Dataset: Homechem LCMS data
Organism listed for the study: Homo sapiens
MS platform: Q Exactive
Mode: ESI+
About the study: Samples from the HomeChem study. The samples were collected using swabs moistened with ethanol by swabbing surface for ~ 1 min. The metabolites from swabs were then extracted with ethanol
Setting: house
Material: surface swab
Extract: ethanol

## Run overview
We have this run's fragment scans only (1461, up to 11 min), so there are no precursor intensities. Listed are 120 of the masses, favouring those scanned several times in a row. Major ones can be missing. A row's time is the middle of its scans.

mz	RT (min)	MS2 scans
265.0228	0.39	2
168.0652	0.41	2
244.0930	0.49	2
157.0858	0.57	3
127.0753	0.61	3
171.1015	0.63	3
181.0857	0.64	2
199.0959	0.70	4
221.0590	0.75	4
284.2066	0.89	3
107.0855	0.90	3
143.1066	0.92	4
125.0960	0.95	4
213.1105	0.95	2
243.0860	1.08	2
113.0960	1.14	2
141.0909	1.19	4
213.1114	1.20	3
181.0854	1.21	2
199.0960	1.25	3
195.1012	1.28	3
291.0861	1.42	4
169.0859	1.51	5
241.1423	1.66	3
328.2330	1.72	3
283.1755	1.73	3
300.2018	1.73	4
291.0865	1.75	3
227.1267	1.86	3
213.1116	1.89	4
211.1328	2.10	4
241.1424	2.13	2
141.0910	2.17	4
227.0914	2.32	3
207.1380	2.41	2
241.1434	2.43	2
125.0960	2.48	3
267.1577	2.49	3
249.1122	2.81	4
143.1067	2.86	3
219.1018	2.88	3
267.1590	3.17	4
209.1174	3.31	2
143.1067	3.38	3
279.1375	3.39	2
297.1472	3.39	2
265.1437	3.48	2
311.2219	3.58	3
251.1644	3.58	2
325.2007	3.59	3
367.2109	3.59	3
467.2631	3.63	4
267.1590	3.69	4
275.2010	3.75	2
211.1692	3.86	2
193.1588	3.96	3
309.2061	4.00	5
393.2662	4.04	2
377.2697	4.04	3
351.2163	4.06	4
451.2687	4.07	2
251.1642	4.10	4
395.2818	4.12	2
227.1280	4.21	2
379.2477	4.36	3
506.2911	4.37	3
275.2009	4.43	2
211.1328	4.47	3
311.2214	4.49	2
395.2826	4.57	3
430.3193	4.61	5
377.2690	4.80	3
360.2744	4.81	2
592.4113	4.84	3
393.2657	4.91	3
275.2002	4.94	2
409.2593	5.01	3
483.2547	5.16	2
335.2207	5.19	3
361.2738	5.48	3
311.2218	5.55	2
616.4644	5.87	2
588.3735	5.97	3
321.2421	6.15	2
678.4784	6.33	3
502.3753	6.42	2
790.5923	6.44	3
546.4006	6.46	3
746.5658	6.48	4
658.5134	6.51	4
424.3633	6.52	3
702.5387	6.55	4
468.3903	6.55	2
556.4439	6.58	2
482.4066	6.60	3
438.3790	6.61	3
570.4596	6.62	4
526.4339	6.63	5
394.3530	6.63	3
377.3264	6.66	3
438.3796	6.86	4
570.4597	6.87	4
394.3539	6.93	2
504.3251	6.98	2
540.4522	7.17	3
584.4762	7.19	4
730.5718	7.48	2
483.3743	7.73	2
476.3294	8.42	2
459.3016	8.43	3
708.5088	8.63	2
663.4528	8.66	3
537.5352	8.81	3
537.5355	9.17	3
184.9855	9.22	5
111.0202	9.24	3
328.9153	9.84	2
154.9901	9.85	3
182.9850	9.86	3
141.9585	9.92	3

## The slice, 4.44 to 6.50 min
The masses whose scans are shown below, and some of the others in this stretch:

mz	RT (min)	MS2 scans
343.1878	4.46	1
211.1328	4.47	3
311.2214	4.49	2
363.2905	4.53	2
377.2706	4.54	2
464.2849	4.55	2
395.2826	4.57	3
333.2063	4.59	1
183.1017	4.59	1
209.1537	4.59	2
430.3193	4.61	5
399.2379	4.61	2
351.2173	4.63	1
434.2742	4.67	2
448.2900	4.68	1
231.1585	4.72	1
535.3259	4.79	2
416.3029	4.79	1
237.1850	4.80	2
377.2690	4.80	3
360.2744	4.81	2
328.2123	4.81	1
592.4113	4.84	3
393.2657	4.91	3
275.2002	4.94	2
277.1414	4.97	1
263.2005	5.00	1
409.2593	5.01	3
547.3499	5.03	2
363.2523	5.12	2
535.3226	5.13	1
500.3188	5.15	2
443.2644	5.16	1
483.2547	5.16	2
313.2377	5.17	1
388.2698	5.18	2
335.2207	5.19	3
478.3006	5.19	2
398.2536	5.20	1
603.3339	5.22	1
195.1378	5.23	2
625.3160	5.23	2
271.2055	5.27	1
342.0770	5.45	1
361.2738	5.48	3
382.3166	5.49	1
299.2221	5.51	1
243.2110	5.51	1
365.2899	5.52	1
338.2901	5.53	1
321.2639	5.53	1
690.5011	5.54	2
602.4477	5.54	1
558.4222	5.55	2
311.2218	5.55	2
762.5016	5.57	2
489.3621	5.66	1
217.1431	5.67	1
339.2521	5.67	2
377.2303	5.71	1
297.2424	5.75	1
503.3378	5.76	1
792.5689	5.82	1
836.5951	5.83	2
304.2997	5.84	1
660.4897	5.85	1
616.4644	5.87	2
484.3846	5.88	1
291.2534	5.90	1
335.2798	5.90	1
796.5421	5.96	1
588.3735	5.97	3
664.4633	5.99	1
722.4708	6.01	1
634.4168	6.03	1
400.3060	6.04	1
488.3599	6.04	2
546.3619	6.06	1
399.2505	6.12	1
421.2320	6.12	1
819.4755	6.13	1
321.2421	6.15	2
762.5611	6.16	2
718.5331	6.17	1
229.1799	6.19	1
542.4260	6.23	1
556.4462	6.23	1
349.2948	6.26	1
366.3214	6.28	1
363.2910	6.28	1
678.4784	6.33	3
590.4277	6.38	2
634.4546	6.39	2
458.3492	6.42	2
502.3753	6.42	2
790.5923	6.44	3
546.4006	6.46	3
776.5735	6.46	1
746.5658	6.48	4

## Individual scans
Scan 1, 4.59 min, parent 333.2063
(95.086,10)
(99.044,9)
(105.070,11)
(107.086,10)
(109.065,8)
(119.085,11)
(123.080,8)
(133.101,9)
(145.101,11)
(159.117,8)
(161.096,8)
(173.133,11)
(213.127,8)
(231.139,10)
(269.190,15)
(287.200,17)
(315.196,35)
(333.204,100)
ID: Composition C20H29O4+; not identified further.
Peak formulas, by exact mass: 95.086 C7H11+; 99.044 C5H7O2+; 105.070 C8H9+; 107.086 C8H11+; 109.065 C7H9O+; 119.085 C9H11+; 123.080 C8H11O+; 133.101 C10H13+; 145.101 C11H13+; 159.117 C12H15+; 161.096 C11H13O+; 173.133 C13H17+; 213.127 C15H17O+; 231.139 C15H19O2+; 269.190 C19H25O+ loss of CH2O2 + H2O; 287.200 C19H27O2+ loss of CH2O2; 315.196 C20H27O3+ loss of H2O; 333.204 C20H29O4+ precursor

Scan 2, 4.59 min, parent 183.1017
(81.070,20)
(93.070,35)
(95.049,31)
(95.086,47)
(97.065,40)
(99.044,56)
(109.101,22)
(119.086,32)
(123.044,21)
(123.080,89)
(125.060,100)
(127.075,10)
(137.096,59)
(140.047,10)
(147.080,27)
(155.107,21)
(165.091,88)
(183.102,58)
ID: Composition C10H15O3+; not identified further.
Peak formulas, by exact mass: 81.070 C6H9+; 93.070 C7H9+ loss of C3H6O3; 95.049 C6H7O+ loss of C4H8O2; 95.086 C7H11+ loss of C3H4O3; 97.065 C6H9O+ loss of C4H6O2; 99.044 C5H7O2+ loss of C5H8O; 109.101 C8H13+ loss of C2H2O3; 119.086 C9H11+ loss of CH2O2 + H2O; 123.044 C7H7O2+ loss of C3H8O; 123.080 C8H11O+ loss of C2H4O2; 125.060 C7H9O2+ loss of C3H6O; 127.075 C7H11O2+ loss of C3H4O; 137.096 C9H13O+ loss of CH2O2; 147.080 C10H11O+ loss of 2 H2O; 155.107 C9H15O2+ loss of CO; 165.091 C10H13O2+ loss of H2O; 183.102 C10H15O3+ precursor

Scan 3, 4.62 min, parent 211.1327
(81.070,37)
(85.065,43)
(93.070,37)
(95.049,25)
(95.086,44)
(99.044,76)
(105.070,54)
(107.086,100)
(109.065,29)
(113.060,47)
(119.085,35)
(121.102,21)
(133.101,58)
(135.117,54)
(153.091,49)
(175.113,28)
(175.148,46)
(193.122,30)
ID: Composition C12H19O3+; not identified further.
Peak formulas, by exact mass: 81.070 C6H9+; 85.065 C5H9O+; 93.070 C7H9+; 95.049 C6H7O+; 95.086 C7H11+; 99.044 C5H7O2+; 105.070 C8H9+; 107.086 C8H11+; 109.065 C7H9O+; 113.060 C6H9O2+ loss of C6H10O; 119.085 C9H11+ loss of C3H8O3; 121.102 C9H13+ loss of C3H6O3; 133.101 C10H13+ loss of C2H6O3; 135.117 C10H15+ loss of C2H4O3; 153.091 C9H13O2+ loss of C3H6O; 175.113 C12H15O+ loss of 2 H2O; 193.122 C12H17O2+ loss of H2O

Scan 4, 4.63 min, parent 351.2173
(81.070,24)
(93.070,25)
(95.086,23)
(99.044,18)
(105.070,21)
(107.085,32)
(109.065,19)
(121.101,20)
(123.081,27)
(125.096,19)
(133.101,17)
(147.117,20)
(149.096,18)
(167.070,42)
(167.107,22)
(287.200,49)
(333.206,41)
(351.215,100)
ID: Composition C20H31O5+; not identified further.
Peak formulas, by exact mass: 81.070 C6H9+; 93.070 C7H9+; 95.086 C7H11+; 99.044 C5H7O2+; 105.070 C8H9+; 107.085 C8H11+; 109.065 C7H9O+; 121.101 C9H13+; 123.081 C8H11O+; 125.096 C8H13O+; 133.101 C10H13+; 147.117 C11H15+; 149.096 C10H13O+; 167.070 C9H11O3+; 167.107 C10H15O2+; 287.200 C19H27O2+ loss of CH2O2 + H2O; 333.206 C20H29O4+ loss of H2O; 351.215 C20H31O5+ precursor

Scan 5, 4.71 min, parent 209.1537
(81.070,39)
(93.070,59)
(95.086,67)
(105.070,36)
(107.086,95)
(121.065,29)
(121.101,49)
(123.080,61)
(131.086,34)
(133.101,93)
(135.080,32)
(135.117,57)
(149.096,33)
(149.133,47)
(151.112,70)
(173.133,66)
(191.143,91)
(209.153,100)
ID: Composition C13H21O2+; not identified further.
Peak formulas, by exact mass: 81.070 C6H9+; 93.070 C7H9+; 95.086 C7H11+; 105.070 C8H9+; 107.086 C8H11+; 121.065 C8H9O+ loss of C5H12O; 121.101 C9H13+ loss of C4H8O2; 123.080 C8H11O+ loss of C5H10O; 131.086 C10H11+; 133.101 C10H13+ loss of C3H8O2; 135.080 C9H11O+ loss of C4H10O; 135.117 C10H15+ loss of C3H6O2; 149.096 C10H13O+ loss of C3H8O; 149.133 C11H17+ loss of C2H4O2; 151.112 C10H15O+ loss of C3H6O; 173.133 C13H17+ loss of 2 H2O; 191.143 C13H19O+ loss of H2O; 209.153 C13H21O2+ precursor

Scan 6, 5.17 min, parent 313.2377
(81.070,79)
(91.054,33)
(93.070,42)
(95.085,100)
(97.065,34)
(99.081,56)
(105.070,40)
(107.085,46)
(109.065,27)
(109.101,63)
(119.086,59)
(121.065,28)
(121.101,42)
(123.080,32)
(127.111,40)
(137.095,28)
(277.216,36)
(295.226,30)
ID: Likely formula C18H32O4 ([M+H]+, ion C18H33O4+).
Peak formulas, by exact mass: 81.070 C6H9+; 91.054 C7H7+; 93.070 C7H9+; 95.085 C7H11+; 97.065 C6H9O+; 99.081 C6H11O+; 105.070 C8H9+; 107.085 C8H11+; 109.065 C7H9O+; 109.101 C8H13+; 119.086 C9H11+; 121.065 C8H9O+; 121.101 C9H13+; 123.080 C8H11O+; 127.111 C8H15O+; 137.095 C9H13O+; 277.216 C18H29O2+ loss of 2 H2O; 295.226 C18H31O3+ loss of H2O

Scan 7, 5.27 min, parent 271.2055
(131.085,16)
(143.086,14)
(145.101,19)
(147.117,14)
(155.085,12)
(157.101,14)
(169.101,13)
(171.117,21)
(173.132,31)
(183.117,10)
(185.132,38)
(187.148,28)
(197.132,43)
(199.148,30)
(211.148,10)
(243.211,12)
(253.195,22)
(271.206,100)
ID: Composition C19H27O+; not identified further.
Peak formulas, by exact mass: 131.085 C10H11+; 143.086 C11H11+; 145.101 C11H13+; 147.117 C11H15+; 155.085 C12H11+; 157.101 C12H13+; 169.101 C13H13+; 171.117 C13H15+; 173.132 C13H17+ loss of C6H10O; 183.117 C14H15+ loss of C5H12O; 185.132 C14H17+ loss of C5H10O; 187.148 C14H19+ loss of C5H8O; 197.132 C15H17+ loss of C4H10O; 199.148 C15H19+ loss of C4H8O; 211.148 C16H19+ loss of C3H8O; 243.211 C18H27+ loss of CO; 253.195 C19H25+ loss of H2O; 271.206 C19H27O+ precursor

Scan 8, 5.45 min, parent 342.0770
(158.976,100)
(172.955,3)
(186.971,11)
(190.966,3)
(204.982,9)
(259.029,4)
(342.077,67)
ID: Level 2: Propiconazole | C15H17Cl2N3O2 | [M+H]+ | CCCC1COC(Cn2cncn2)(c2ccc(Cl)cc2Cl)O1 No standard was run, so an isomer is possible.
Peak formulas, by exact mass: 158.976 C7H5Cl2+; 172.955 C7H3Cl2O+; 186.971 C8H5Cl2O+; 190.966 C7H5Cl2O2+; 204.982 C8H7Cl2O2+; 259.029 C12H13Cl2O2+ (*C1(c2ccc(Cl)cc2Cl)OCC(CCC)O1); 342.077 C15H18Cl2N3O2+ precursor

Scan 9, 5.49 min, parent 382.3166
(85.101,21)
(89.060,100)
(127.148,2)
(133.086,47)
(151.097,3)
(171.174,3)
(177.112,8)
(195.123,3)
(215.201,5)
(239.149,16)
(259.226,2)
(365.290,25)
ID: Likely formula C19H40O6 ([M+NH4]+, ion C19H44NO6+).
Peak formulas, by exact mass: 85.101 C6H13+; 89.060 C4H9O2+; 133.086 C6H13O3+; 177.112 C8H17O4+; 239.149 C10H23O6+; 365.290 C19H41O6+ loss of NH3

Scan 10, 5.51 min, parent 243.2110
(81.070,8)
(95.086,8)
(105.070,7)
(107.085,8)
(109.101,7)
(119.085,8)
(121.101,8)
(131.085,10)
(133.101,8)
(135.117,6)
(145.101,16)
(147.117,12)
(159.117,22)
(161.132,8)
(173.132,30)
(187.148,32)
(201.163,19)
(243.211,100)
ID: Composition C18H27+; not identified further. Possibly formed in the source.
Peak formulas, by exact mass: 81.070 C6H9+; 95.086 C7H11+; 105.070 C8H9+; 107.085 C8H11+; 109.101 C8H13+; 119.085 C9H11+; 121.101 C9H13+; 131.085 C10H11+; 133.101 C10H13+; 135.117 C10H15+; 145.101 C11H13+ loss of C7H14; 147.117 C11H15+ loss of C7H12; 159.117 C12H15+ loss of C6H12; 161.132 C12H17+ loss of C6H10; 173.132 C13H17+ loss of C5H10; 187.148 C14H19+ loss of C4H8; 201.163 C15H21+ loss of C3H6; 243.211 C18H27+ precursor

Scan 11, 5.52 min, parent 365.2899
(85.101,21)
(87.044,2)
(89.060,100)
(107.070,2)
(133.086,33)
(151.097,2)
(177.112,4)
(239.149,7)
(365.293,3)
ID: Elutes with scan 9, and the two masses fit one molecule, C19H40O6, as [M+NH4]+ there and [M+H]+ here. So this ion is probably C19H41O6+.
Peak formulas, by exact mass: 85.101 C6H13+; 89.060 C4H9O2+; 133.086 C6H13O3+; 177.112 C8H17O4+; 239.149 C10H23O6+; 365.293 C19H41O6+ precursor

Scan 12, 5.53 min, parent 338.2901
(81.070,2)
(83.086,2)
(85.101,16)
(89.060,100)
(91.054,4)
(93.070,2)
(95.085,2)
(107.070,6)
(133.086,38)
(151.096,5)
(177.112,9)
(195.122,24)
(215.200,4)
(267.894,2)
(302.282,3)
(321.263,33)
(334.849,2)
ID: Likely formula C17H36O5 ([M+NH4]+, ion C17H40NO5+).
Peak formulas, by exact mass: 85.101 C6H13+; 107.070 C4H11O3+; 151.096 C6H15O4+; 195.122 C8H19O5+; 321.263 C17H37O5+ loss of NH3
Ranked candidates for C17H36O5 [M+NH4]+: 2-[2-[2-(2-nonoxyethoxy)ethoxy]ethoxy]ethanol, CCCCCCCCCOCCOCCOCCOCCO, p=0.34; 2-[2-[2-[2-(7-methyloctoxy)ethoxy]ethoxy]ethoxy]ethanol, CC(C)CCCCCCOCCOCCOCCOCCO, p=0.06; none of these, p=0.60

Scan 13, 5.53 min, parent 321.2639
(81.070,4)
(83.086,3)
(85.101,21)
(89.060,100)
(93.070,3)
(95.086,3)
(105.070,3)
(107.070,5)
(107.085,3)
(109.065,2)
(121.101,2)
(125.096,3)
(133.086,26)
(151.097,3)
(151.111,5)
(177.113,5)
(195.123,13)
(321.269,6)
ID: Elutes with scan 12, and together they fit one molecule, C17H36O5, as [M+NH4]+ there and [M+H]+ here. [M+H]+ of C17H36O5; a weak lead is 2-[2-[2-(2-nonoxyethoxy)ethoxy]ethoxy]ethanol, CCCCCCCCCOCCOCCOCCOCCO or something close to it. Likely class: Organooxygen compounds.
Peak formulas, by exact mass: 85.101 C6H13+; 107.070 C4H11O3+; 151.111 C10H15O+; 195.123 C8H19O5+
Ranked candidates for C17H36O5 [M+H]+: 2-[2-[2-(2-nonoxyethoxy)ethoxy]ethoxy]ethanol, CCCCCCCCCOCCOCCOCCOCCO, p=0.20; none of these, p=0.80

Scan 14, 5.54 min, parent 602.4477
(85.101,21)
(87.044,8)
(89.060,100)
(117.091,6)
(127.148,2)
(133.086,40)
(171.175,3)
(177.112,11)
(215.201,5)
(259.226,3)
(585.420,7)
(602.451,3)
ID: Level 3: related to the [M+NH4]+ ion of Polidocanol, CCCCCCCCCCCCOCCOCCOCCOCCOCCOCCOCCOCCOCCO, with +O -CH2 (+1.9793 Da). So [M+NH4]+ of C29H60O11. The formula is firmer than the structure.
Peak formulas, by exact mass: 85.101 C6H13+; 87.044 C4H7O2+; 89.060 C4H9O2+; 117.091 C6H13O2+; 127.148 C9H19+; 133.086 C6H13O3+; 171.175 C11H23O+; 177.112 C8H17O4+; 215.201 C13H27O2+; 259.226 C15H31O3+; 585.420 C29H61O11+ loss of NH3; 602.451 C29H64NO11+ precursor

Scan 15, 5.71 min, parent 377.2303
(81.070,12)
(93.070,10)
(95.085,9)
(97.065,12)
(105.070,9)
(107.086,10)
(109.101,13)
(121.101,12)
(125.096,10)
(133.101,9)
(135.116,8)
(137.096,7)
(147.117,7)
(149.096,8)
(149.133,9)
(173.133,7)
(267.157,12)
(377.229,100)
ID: Composition C20H34NaO5+; not identified further. Another ion of the same compound would help confirm this.
Peak formulas, by exact mass: 81.070 C6H9+; 93.070 C7H9+; 95.085 C7H11+; 97.065 C6H9O+; 105.070 C8H9+; 107.086 C8H11+; 109.101 C8H13+; 121.101 C9H13+; 125.096 C8H13O+; 133.101 C10H13+; 135.116 C10H15+; 137.096 C9H13O+; 147.117 C11H15+; 149.096 C10H13O+; 149.133 C11H17+; 173.133 C13H17+; 267.157 C13H24NaO4+; 377.229 C20H34NaO5+ precursor

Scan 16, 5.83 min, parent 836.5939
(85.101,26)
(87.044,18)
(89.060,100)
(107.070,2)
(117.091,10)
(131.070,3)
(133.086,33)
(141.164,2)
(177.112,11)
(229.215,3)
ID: Likely formula C40H82O16 ([M+NH4]+, ion C40H86NO16+).
Peak formulas, by exact mass: 85.101 C6H13+; 87.044 C4H7O2+; 89.060 C4H9O2+; 117.091 C6H13O2+; 133.086 C6H13O3+; 177.112 C8H17O4+
Ranked candidates for C40H82O16 [M+NH4]+: CCCCCCCCCCOCCOCCOCCOCCOCCOCCOCCOCCOCCOCCOCCOCCOCCOCCOCCO, p=0.43; none of these, p=0.57

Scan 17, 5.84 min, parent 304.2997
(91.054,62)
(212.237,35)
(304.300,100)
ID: Composition C21H38N+; not identified further.
Peak formulas, by exact mass: 91.054 C7H7+; 212.237 C14H30N+ loss of C7H8; 304.300 C21H38N+ precursor

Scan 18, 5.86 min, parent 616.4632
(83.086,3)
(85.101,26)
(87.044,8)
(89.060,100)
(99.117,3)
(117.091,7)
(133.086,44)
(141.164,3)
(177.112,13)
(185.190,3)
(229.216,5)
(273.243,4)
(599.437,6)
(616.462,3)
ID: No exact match. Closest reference: Polidocanol, CCCCCCCCCCCCOCCOCCOCCOCCOCCOCCOCCOCCOCCO ([M+NH4]+ 600.4681), shifted by +15.9949 (+O). So [M+NH4]+ of C30H62O11. Likely change: an extra oxygen (hydroxylated or oxidized form). The scaffold is a hypothesis.
Peak formulas, by exact mass: 83.086 C6H11+; 85.101 C6H13+; 87.044 C4H7O2+; 89.060 C4H9O2+; 99.117 C7H15+; 117.091 C6H13O2+; 133.086 C6H13O3+; 177.112 C8H17O4+; 185.190 C12H25O+; 229.216 C14H29O2+; 273.243 C16H33O3+; 599.437 C30H63O11+ loss of NH3; 616.462 C30H66NO11+ precursor

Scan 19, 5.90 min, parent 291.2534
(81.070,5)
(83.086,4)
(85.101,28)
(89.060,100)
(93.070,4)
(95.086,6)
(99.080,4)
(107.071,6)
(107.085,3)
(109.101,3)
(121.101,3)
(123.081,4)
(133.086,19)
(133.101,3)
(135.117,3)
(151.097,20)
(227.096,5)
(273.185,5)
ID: Likely formula C16H34O4 ([M+H]+, ion C16H35O4+).
Peak formulas, by exact mass: 81.070 C6H9+; 83.086 C6H11+; 85.101 C6H13+; 93.070 C7H9+; 95.086 C7H11+; 107.071 C4H11O3+; 151.097 C6H15O4+

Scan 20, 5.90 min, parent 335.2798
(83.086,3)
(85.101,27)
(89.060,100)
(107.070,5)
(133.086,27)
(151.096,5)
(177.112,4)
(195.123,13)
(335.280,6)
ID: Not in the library, but it fragments like Tetraethyleneglycol monobutyl ether (CCCCOCCOCCOCCOCCO) offset by +84.0939 = +C6H12. Likely C18H38O5, observed as [M+H]+. The link is tentative.
Peak formulas, by exact mass: 83.086 C6H11+; 107.070 C4H11O3+; 151.096 C6H15O4+; 195.123 C8H19O5+; 335.280 C18H39O5+ precursor

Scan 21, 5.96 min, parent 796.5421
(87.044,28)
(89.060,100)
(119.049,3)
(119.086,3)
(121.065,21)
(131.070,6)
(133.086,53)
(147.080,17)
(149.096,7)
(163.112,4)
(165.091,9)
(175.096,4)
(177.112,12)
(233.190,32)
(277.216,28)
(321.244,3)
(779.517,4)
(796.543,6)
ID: Likely formula C40H74O14 ([M+NH4]+, ion C40H78NO14+). Likely class: Benzene and substituted derivatives.
Peak formulas, by exact mass: 87.044 C4H7O2+; 89.060 C4H9O2+; 121.065 C8H9O+; 131.070 C6H11O3+; 133.086 C6H13O3+; 147.080 C10H11O+; 149.096 C10H13O+; 165.091 C10H13O2+; 175.096 C8H15O4+; 177.112 C8H17O4+; 233.190 C16H25O+; 277.216 C18H29O2+; 779.517 C40H75O14+ loss of NH3; 796.543 C40H78NO14+ precursor
Ranked candidates for C40H74O14 [M+NH4]+: Triton X-100.13, CC(C)(C)CC(C)(C)c1ccc(OCCOCCOCCOCCOCCOCCOCCOCCOCCOCCOCCOCCOCCO)cc1, p=0.48; CCCCCCCCc1ccc(OCCOCCOCCOCCOCCOCCOCCOCCOCCOCCOCCOCCOCCO)cc1, p=0.15; none of these, p=0.37

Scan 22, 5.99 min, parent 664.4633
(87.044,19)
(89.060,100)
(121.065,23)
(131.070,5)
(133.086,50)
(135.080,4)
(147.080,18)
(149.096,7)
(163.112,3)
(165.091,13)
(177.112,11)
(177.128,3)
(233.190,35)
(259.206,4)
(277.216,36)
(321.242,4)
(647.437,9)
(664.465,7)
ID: Level 3: related to the [M+NH4]+ ion of Nonoxynol-9, CCCCCCCCCc1ccc(OCCOCCOCCOCCOCCOCCOCCOCCOCCO)cc1, with +CH2O (+30.0106 Da). That gives C34H62O11 ([M+NH4]+). The link is tentative.
Peak formulas, by exact mass: 87.044 C4H7O2+; 89.060 C4H9O2+; 121.065 C8H9O+; 131.070 C6H11O3+; 133.086 C6H13O3+; 135.080 C9H11O+; 147.080 C10H11O+; 149.096 C10H13O+; 163.112 C11H15O+; 165.091 C10H13O2+; 177.112 C8H17O4+; 277.216 C18H29O2+; 321.242 C20H33O3+; 647.437 C34H63O11+ loss of NH3; 664.465 C34H66NO11+ precursor

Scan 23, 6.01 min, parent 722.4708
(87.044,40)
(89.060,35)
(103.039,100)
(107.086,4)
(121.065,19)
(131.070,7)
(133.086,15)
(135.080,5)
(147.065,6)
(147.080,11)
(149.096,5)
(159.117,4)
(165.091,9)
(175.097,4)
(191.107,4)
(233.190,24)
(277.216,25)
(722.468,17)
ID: Likely formula C36H64O13 ([M+NH4]+, ion C36H68NO13+).
Peak formulas, by exact mass: 87.044 C4H7O2+; 89.060 C4H9O2+; 103.039 C4H7O3+; 121.065 C8H9O+; 131.070 C6H11O3+; 133.086 C6H13O3+; 135.080 C9H11O+; 147.065 C6H11O4+; 147.080 C10H11O+; 149.096 C10H13O+; 159.117 C12H15+; 165.091 C10H13O2+; 175.097 C8H15O4+; 191.107 C12H15O2+; 233.190 C16H25O+; 277.216 C18H29O2+; 722.468 C36H68NO13+ precursor
Ranked candidates for C36H64O13 [M+NH4]+: CC(C)(C)CC(C)(C)c1ccc(OCCOCCOCCOCCOCCOCCOCCOCCOCCOCCOCC(=O)O)cc1, p=0.49; CCCCCCCCc1ccc(OCCOCCOCCOCCOCCOCCOCCOCCOCCOCCOCC(=O)O)cc1, p=0.27; none of these, p=0.24

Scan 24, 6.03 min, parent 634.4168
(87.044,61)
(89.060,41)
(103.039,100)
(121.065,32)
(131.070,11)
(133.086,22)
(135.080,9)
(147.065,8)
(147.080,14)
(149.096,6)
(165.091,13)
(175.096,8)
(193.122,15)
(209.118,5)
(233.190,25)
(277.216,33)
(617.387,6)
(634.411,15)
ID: Likely formula C32H56O11 ([M+NH4]+, ion C32H60NO11+).
Peak formulas, by exact mass: 87.044 C4H7O2+; 89.060 C4H9O2+; 103.039 C4H7O3+; 121.065 C8H9O+; 131.070 C6H11O3+; 133.086 C6H13O3+; 135.080 C9H11O+; 147.065 C6H11O4+; 147.080 C10H11O+; 149.096 C10H13O+; 165.091 C10H13O2+; 175.096 C8H15O4+; 193.122 C12H17O2+; 209.118 C12H17O3+; 233.190 C16H25O+; 277.216 C18H29O2+; 634.411 C32H60NO11+ precursor
Ranked candidates for C32H56O11 [M+NH4]+: CC(C)(C)CC(C)(C)c1ccc(OCCOCCOCCOCCOCCOCCOCCOCCOCC(=O)O)cc1 (in silico), p=0.09; CCCCCCCCc1ccccc1OCCOCCOCCOCCOCCOCCOCCOCCOCC(=O)O, p=0.06; CCCCCCCCc1ccc(OCCOCCOCCOCCOCCOCCOCCOCCOCC(=O)O)cc1, p=0.03; none of these, p=0.82

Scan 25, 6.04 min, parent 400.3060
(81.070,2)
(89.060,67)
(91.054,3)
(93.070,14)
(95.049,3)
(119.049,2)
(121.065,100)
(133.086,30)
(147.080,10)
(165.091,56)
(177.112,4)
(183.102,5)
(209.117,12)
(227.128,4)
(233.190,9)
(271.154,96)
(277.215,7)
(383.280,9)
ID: Composition C22H42NO5+; not identified further.
Peak formulas, by exact mass: 93.070 C7H9+; 121.065 C8H9O+; 147.080 C10H11O+; 165.091 C10H13O2+; 183.102 C10H15O3+; 209.117 C12H17O3+; 271.154 C14H23O5+; 383.280 C22H39O5+ loss of NH3

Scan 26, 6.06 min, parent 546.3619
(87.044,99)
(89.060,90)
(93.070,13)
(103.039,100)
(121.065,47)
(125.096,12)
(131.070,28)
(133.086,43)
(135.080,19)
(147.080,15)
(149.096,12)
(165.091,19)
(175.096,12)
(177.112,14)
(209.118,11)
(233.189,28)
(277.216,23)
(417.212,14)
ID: Likely formula C28H48O9 ([M+NH4]+, ion C28H52NO9+).
Peak formulas, by exact mass: 87.044 C4H7O2+; 89.060 C4H9O2+; 93.070 C7H9+; 103.039 C4H7O3+; 121.065 C8H9O+; 125.096 C8H13O+; 131.070 C6H11O3+; 133.086 C6H13O3+; 135.080 C9H11O+; 147.080 C10H11O+; 149.096 C10H13O+; 165.091 C10H13O2+; 175.096 C8H15O4+; 177.112 C8H17O4+; 209.118 C12H17O3+; 233.189 C16H25O+; 277.216 C18H29O2+; 417.212 C20H33O9+
Ranked candidates for C28H48O9 [M+NH4]+: CC(C)(C)CC(C)(C)c1ccc(OCCOCCOCCOCCOCCOCCOCC(=O)O)cc1 (in silico), p=0.22; CCCCCCCCc1ccc(OCCOCCOCCOCCOCCOCCOCC(=O)O)cc1, p=0.06; none of these, p=0.72

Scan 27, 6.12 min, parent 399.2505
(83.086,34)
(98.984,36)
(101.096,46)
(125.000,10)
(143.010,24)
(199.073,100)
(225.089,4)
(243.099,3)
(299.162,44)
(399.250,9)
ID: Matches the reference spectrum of Tri(butoxyethyl)phosphate. Formula C18H39O7P, ion [M+H]+, structure CCCCOCCOP(=O)(OCCOCCCC)OCCOCCCC. Regioisomers cannot be ruled out by MS2.
Peak formulas, by exact mass: 83.086 C6H11+; 98.984 H4O4P+; 101.096 C6H13O+; 125.000 C2H6O4P+; 143.010 C2H8O5P+; 199.073 C6H16O5P+; 225.089 C8H18O5P+; 243.099 C8H20O6P+; 299.162 C12H28O6P+; 399.250 C18H40O7P+ precursor

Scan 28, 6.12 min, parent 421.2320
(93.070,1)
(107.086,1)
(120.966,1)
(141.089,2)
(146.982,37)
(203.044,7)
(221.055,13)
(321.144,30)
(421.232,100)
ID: Appears at about the same time as scan 27, and together they fit one molecule, C18H39O7P, as [M+H]+ there and [M+Na]+ here. The ion is then C18H39NaO7P+.
Peak formulas, by exact mass: 141.089 C6H14NaO2+; 146.982 C2H5NaO4P+; 203.044 C6H13NaO4P+; 221.055 C6H15NaO5P+; 321.144 C12H27NaO6P+; 421.232 C18H39NaO7P+ precursor

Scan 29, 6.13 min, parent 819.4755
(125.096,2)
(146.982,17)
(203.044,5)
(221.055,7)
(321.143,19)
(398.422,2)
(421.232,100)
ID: Appears at about the same time as scan 27, and the two masses fit one molecule, C18H39O7P, as [M+H]+ there and [2M+Na]+ here. So this ion is probably C36H78NaO14P2+.
Peak formulas, by exact mass: 221.055 C6H15NaO5P+; 321.143 C12H27NaO6P+; 421.232 C18H39NaO7P+

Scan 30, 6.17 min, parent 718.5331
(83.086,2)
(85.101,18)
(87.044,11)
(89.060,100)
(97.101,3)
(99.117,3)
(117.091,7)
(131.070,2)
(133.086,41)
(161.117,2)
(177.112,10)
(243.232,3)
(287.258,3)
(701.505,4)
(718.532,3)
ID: Likely formula C35H72O13 ([M+NH4]+, ion C35H76NO13+). Likely class: Organooxygen compounds.
Peak formulas, by exact mass: 85.101 C6H13+; 87.044 C4H7O2+; 89.060 C4H9O2+; 117.091 C6H13O2+; 133.086 C6H13O3+; 177.112 C8H17O4+; 718.532 C35H76NO13+ precursor
Ranked candidates for C35H72O13 [M+NH4]+: CCCCCCCCCCCOCCOCCOCCOCCOCCOCCOCCOCCOCCOCCOCCOCCO, p=0.48; none of these, p=0.52

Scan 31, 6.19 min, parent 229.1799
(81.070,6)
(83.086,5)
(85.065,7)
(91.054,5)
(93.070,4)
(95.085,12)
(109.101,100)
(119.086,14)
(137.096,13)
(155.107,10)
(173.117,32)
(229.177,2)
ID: Composition C13H25O3+; not identified further.
Peak formulas, by exact mass: 81.070 C6H9+; 83.086 C6H11+; 85.065 C5H9O+; 91.054 C7H7+; 95.085 C7H11+; 109.101 C8H13+; 119.086 C9H11+; 155.107 C9H15O2+ loss of C4H10O; 173.117 C9H17O3+ loss of C4H8

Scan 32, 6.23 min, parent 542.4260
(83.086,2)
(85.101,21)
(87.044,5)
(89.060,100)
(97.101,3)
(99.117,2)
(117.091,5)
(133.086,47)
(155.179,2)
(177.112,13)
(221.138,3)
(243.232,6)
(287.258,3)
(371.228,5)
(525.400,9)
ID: Level 3: related to the [M+NH4]+ ion of Polidocanol, CCCCCCCCCCCCOCCOCCOCCOCCOCCOCCOCCOCCOCCO, with -C3H6O (-58.0419 Da). Likely C27H56O9, observed as [M+NH4]+. The scaffold is a hypothesis.
Peak formulas, by exact mass: 83.086 C6H11+; 85.101 C6H13+; 87.044 C4H7O2+; 89.060 C4H9O2+; 97.101 C7H13+; 99.117 C7H15+; 117.091 C6H13O2+; 133.086 C6H13O3+; 155.179 C11H23+; 177.112 C8H17O4+; 221.138 C10H21O5+; 243.232 C15H31O2+; 371.228 C16H35O9+; 525.400 C27H57O9+ loss of NH3

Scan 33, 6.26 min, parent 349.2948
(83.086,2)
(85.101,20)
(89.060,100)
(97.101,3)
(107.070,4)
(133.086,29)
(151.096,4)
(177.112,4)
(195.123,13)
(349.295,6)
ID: Composition C19H41O5+; not identified further.
Peak formulas, by exact mass: 85.101 C6H13+; 107.070 C4H11O3+; 151.096 C6H15O4+; 195.123 C8H19O5+; 349.295 C19H41O5+ precursor

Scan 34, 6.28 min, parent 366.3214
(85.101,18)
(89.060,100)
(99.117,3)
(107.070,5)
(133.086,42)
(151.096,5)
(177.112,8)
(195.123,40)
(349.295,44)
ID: Likely formula C19H40O5 ([M+NH4]+, ion C19H44NO5+).
Peak formulas, by exact mass: 85.101 C6H13+; 107.070 C4H11O3+; 151.096 C6H15O4+; 195.123 C8H19O5+; 349.295 C19H41O5+ loss of NH3
Ranked candidates for C19H40O5 [M+NH4]+: 2-[2-[2-(2-undecoxyethoxy)ethoxy]ethoxy]ethanol, CCCCCCCCCCCOCCOCCOCCOCCO, p=0.49; none of these, p=0.51

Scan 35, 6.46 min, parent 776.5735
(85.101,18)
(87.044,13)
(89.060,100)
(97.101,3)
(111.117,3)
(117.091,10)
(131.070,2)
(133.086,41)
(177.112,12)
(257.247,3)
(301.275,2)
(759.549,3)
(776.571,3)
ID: Likely formula C38H78O14 ([M+NH4]+, ion C38H82NO14+).
Peak formulas, by exact mass: 85.101 C6H13+; 87.044 C4H7O2+; 89.060 C4H9O2+; 117.091 C6H13O2+; 133.086 C6H13O3+; 177.112 C8H17O4+; 776.571 C38H82NO14+ precursor

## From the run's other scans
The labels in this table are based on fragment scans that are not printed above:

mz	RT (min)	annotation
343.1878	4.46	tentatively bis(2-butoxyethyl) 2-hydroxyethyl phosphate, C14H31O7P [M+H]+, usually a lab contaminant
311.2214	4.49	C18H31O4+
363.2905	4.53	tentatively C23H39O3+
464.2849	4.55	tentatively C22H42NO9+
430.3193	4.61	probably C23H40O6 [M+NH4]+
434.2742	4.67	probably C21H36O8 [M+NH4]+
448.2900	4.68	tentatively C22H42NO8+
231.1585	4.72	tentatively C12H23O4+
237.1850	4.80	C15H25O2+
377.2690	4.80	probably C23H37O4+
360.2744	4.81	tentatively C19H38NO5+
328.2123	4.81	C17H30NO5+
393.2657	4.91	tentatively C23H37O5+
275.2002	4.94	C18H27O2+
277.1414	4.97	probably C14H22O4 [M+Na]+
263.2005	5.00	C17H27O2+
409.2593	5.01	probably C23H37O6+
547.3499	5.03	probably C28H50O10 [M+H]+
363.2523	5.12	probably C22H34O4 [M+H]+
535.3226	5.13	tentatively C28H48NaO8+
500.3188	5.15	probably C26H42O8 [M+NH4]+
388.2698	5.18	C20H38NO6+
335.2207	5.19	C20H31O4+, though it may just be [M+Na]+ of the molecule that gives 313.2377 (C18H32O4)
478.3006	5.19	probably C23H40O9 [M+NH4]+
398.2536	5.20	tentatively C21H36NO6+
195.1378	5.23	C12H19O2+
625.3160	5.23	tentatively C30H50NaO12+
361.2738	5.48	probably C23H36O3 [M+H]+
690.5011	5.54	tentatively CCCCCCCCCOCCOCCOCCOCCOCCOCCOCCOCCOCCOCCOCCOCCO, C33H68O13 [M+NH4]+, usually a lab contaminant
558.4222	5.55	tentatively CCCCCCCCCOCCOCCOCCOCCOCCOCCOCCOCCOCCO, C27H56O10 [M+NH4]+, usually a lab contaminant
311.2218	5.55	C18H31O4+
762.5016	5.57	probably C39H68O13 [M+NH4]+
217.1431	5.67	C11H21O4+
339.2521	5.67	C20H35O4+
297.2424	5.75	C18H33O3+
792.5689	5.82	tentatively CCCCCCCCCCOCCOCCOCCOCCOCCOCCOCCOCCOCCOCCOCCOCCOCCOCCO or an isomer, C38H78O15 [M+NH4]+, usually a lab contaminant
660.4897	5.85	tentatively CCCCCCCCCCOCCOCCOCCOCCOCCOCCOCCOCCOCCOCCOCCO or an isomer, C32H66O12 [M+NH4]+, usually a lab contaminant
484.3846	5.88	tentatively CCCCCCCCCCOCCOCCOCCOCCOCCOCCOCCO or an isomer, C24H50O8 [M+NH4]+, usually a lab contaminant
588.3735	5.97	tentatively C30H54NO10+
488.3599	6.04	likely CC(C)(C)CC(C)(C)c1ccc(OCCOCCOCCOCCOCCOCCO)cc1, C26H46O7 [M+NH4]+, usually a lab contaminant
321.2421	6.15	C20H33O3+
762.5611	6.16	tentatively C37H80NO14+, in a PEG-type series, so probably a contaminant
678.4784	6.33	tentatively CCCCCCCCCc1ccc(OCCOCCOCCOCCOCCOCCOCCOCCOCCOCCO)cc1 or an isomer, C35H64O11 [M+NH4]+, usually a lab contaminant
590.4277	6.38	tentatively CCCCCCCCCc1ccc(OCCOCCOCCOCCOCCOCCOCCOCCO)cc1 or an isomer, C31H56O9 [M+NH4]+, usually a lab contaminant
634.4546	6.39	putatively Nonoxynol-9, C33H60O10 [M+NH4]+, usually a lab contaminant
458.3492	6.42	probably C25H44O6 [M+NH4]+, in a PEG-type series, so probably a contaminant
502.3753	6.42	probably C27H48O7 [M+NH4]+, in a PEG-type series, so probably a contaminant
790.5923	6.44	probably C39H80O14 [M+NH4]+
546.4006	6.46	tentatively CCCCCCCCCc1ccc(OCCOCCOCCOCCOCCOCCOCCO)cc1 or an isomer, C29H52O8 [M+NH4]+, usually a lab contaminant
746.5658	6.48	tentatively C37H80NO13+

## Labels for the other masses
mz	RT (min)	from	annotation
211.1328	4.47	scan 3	C12H19O3+
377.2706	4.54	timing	probably [M+H-2H2O]+ of the molecule that gives 430.3193 (C23H40O6)
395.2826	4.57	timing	probably [M+H-H2O]+ of the molecule that gives 430.3193 (C23H40O6)
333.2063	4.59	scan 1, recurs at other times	C20H29O4+ (perhaps background, or a peak's tail)
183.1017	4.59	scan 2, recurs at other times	C10H15O3+ (perhaps background, or a peak's tail)
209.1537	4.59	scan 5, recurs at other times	C13H21O2+ (perhaps background, or a peak's tail)
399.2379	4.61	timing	probably [M+H-H2O]+ of the molecule that gives 434.2742 (C21H36O8)
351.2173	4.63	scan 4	C20H31O5+
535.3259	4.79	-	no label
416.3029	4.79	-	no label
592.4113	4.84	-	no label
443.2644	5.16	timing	probably [M+H-H2O]+ of the molecule that gives 478.3006 (C23H40O9)
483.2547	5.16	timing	probably [M+Na]+ of the molecule that gives 478.3006 (C23H40O9)
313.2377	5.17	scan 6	probably C18H32O4 [M+H]+
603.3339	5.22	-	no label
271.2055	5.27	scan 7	C19H27O+
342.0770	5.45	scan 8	putatively Propiconazole, C15H17Cl2N3O2 [M+H]+
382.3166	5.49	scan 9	probably C19H40O6 [M+NH4]+, in a PEG-type series, so probably a contaminant
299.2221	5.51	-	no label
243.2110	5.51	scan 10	C18H27+
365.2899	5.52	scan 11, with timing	probably [M+H]+ of the molecule that gives 382.3166 (C19H40O6), in a PEG-type series, so probably a contaminant
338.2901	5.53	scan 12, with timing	probably [M+NH4]+ of the molecule that gives 321.2639 (C17H36O5), usually a lab contaminant
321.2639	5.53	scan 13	tentatively 2-[2-[2-(2-nonoxyethoxy)ethoxy]ethoxy]ethanol or an isomer, C17H36O5 [M+H]+, usually a lab contaminant
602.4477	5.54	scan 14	probably C29H60O11 [M+NH4]+, in a PEG-type series, so probably a contaminant
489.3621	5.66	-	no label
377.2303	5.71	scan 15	probably C20H34NaO5+
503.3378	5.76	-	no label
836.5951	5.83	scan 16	probably C40H82O16 [M+NH4]+, in a PEG-type series, so probably a contaminant
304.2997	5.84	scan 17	C21H38N+
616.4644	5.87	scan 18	probably C30H62O11 [M+NH4]+, in a PEG-type series, so probably a contaminant
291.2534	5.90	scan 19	probably C16H34O4 [M+H]+
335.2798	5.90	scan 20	probably C18H38O5 [M+H]+
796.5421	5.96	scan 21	probably C40H74O14 [M+NH4]+, in a PEG-type series, so probably a contaminant
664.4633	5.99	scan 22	probably C34H62O11 [M+NH4]+, in a PEG-type series, so probably a contaminant
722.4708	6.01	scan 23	probably C36H64O13 [M+NH4]+
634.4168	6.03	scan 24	probably C32H56O11 [M+NH4]+
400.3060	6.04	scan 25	C22H42NO5+, in a PEG-type series, so probably a contaminant
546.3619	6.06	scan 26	probably C28H48O9 [M+NH4]+
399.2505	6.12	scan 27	putatively Tri(butoxyethyl)phosphate, C18H39O7P [M+H]+, usually a lab contaminant
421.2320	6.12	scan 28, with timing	probably [M+Na]+ of the molecule that gives 399.2505 (putatively Tri(butoxyethyl)phosphate), usually a lab contaminant
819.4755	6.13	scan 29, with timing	probably [2M+Na]+ of the molecule that gives 399.2505 (putatively Tri(butoxyethyl)phosphate), usually a lab contaminant
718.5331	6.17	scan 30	probably C35H72O13 [M+NH4]+, in a PEG-type series, so probably a contaminant
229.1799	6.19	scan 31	C13H25O3+
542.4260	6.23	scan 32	probably C27H56O9 [M+NH4]+, in a PEG-type series, so probably a contaminant
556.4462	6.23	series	probably an ethoxylated polymer, one of a series with steps of C2H4O
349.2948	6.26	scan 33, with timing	probably [M+H]+ of the molecule that gives 366.3214 (C19H40O5), in a PEG-type series, so probably a contaminant
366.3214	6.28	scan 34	probably C19H40O5 [M+NH4]+, in a PEG-type series, so probably a contaminant
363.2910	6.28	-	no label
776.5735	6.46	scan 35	probably C38H78O14 [M+NH4]+, in a PEG-type series, so probably a contaminant

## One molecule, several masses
- At 4.61 min, 3 masses probably come from one molecule, C23H40O6: 430.3193 [M+NH4]+, 395.2826 [M+H-H2O]+ and 377.2706 [M+H-2H2O]+.
- At 4.67 min, 2 masses probably come from one molecule, C21H36O8: 434.2742 [M+NH4]+ and 399.2379 [M+H-H2O]+.
- At 5.19 min, 3 masses probably come from one molecule, C23H40O9: 478.3006 [M+NH4]+, 483.2547 [M+Na]+ and 443.2644 [M+H-H2O]+.
- At 5.49 min, 2 masses probably come from one molecule, C19H40O6, in a PEG-type series, so probably a contaminant: 382.3166 [M+NH4]+ and 365.2899 [M+H]+.
- At 5.53 min, 2 masses probably come from one molecule, tentatively 2-[2-[2-(2-nonoxyethoxy)ethoxy]ethoxy]ethanol or an isomer (C17H36O5), usually a lab contaminant: 321.2639 [M+H]+ and 338.2901 [M+NH4]+.
- At 6.12 min, 3 masses probably come from one molecule, putatively Tri(butoxyethyl)phosphate (C18H39O7P), usually a lab contaminant: 399.2505 [M+H]+, 421.2320 [M+Na]+ and 819.4755 [2M+Na]+.
- At 6.28 min, 2 masses probably come from one molecule, C19H40O5, in a PEG-type series, so probably a contaminant: 366.3214 [M+NH4]+ and 349.2948 [M+H]+.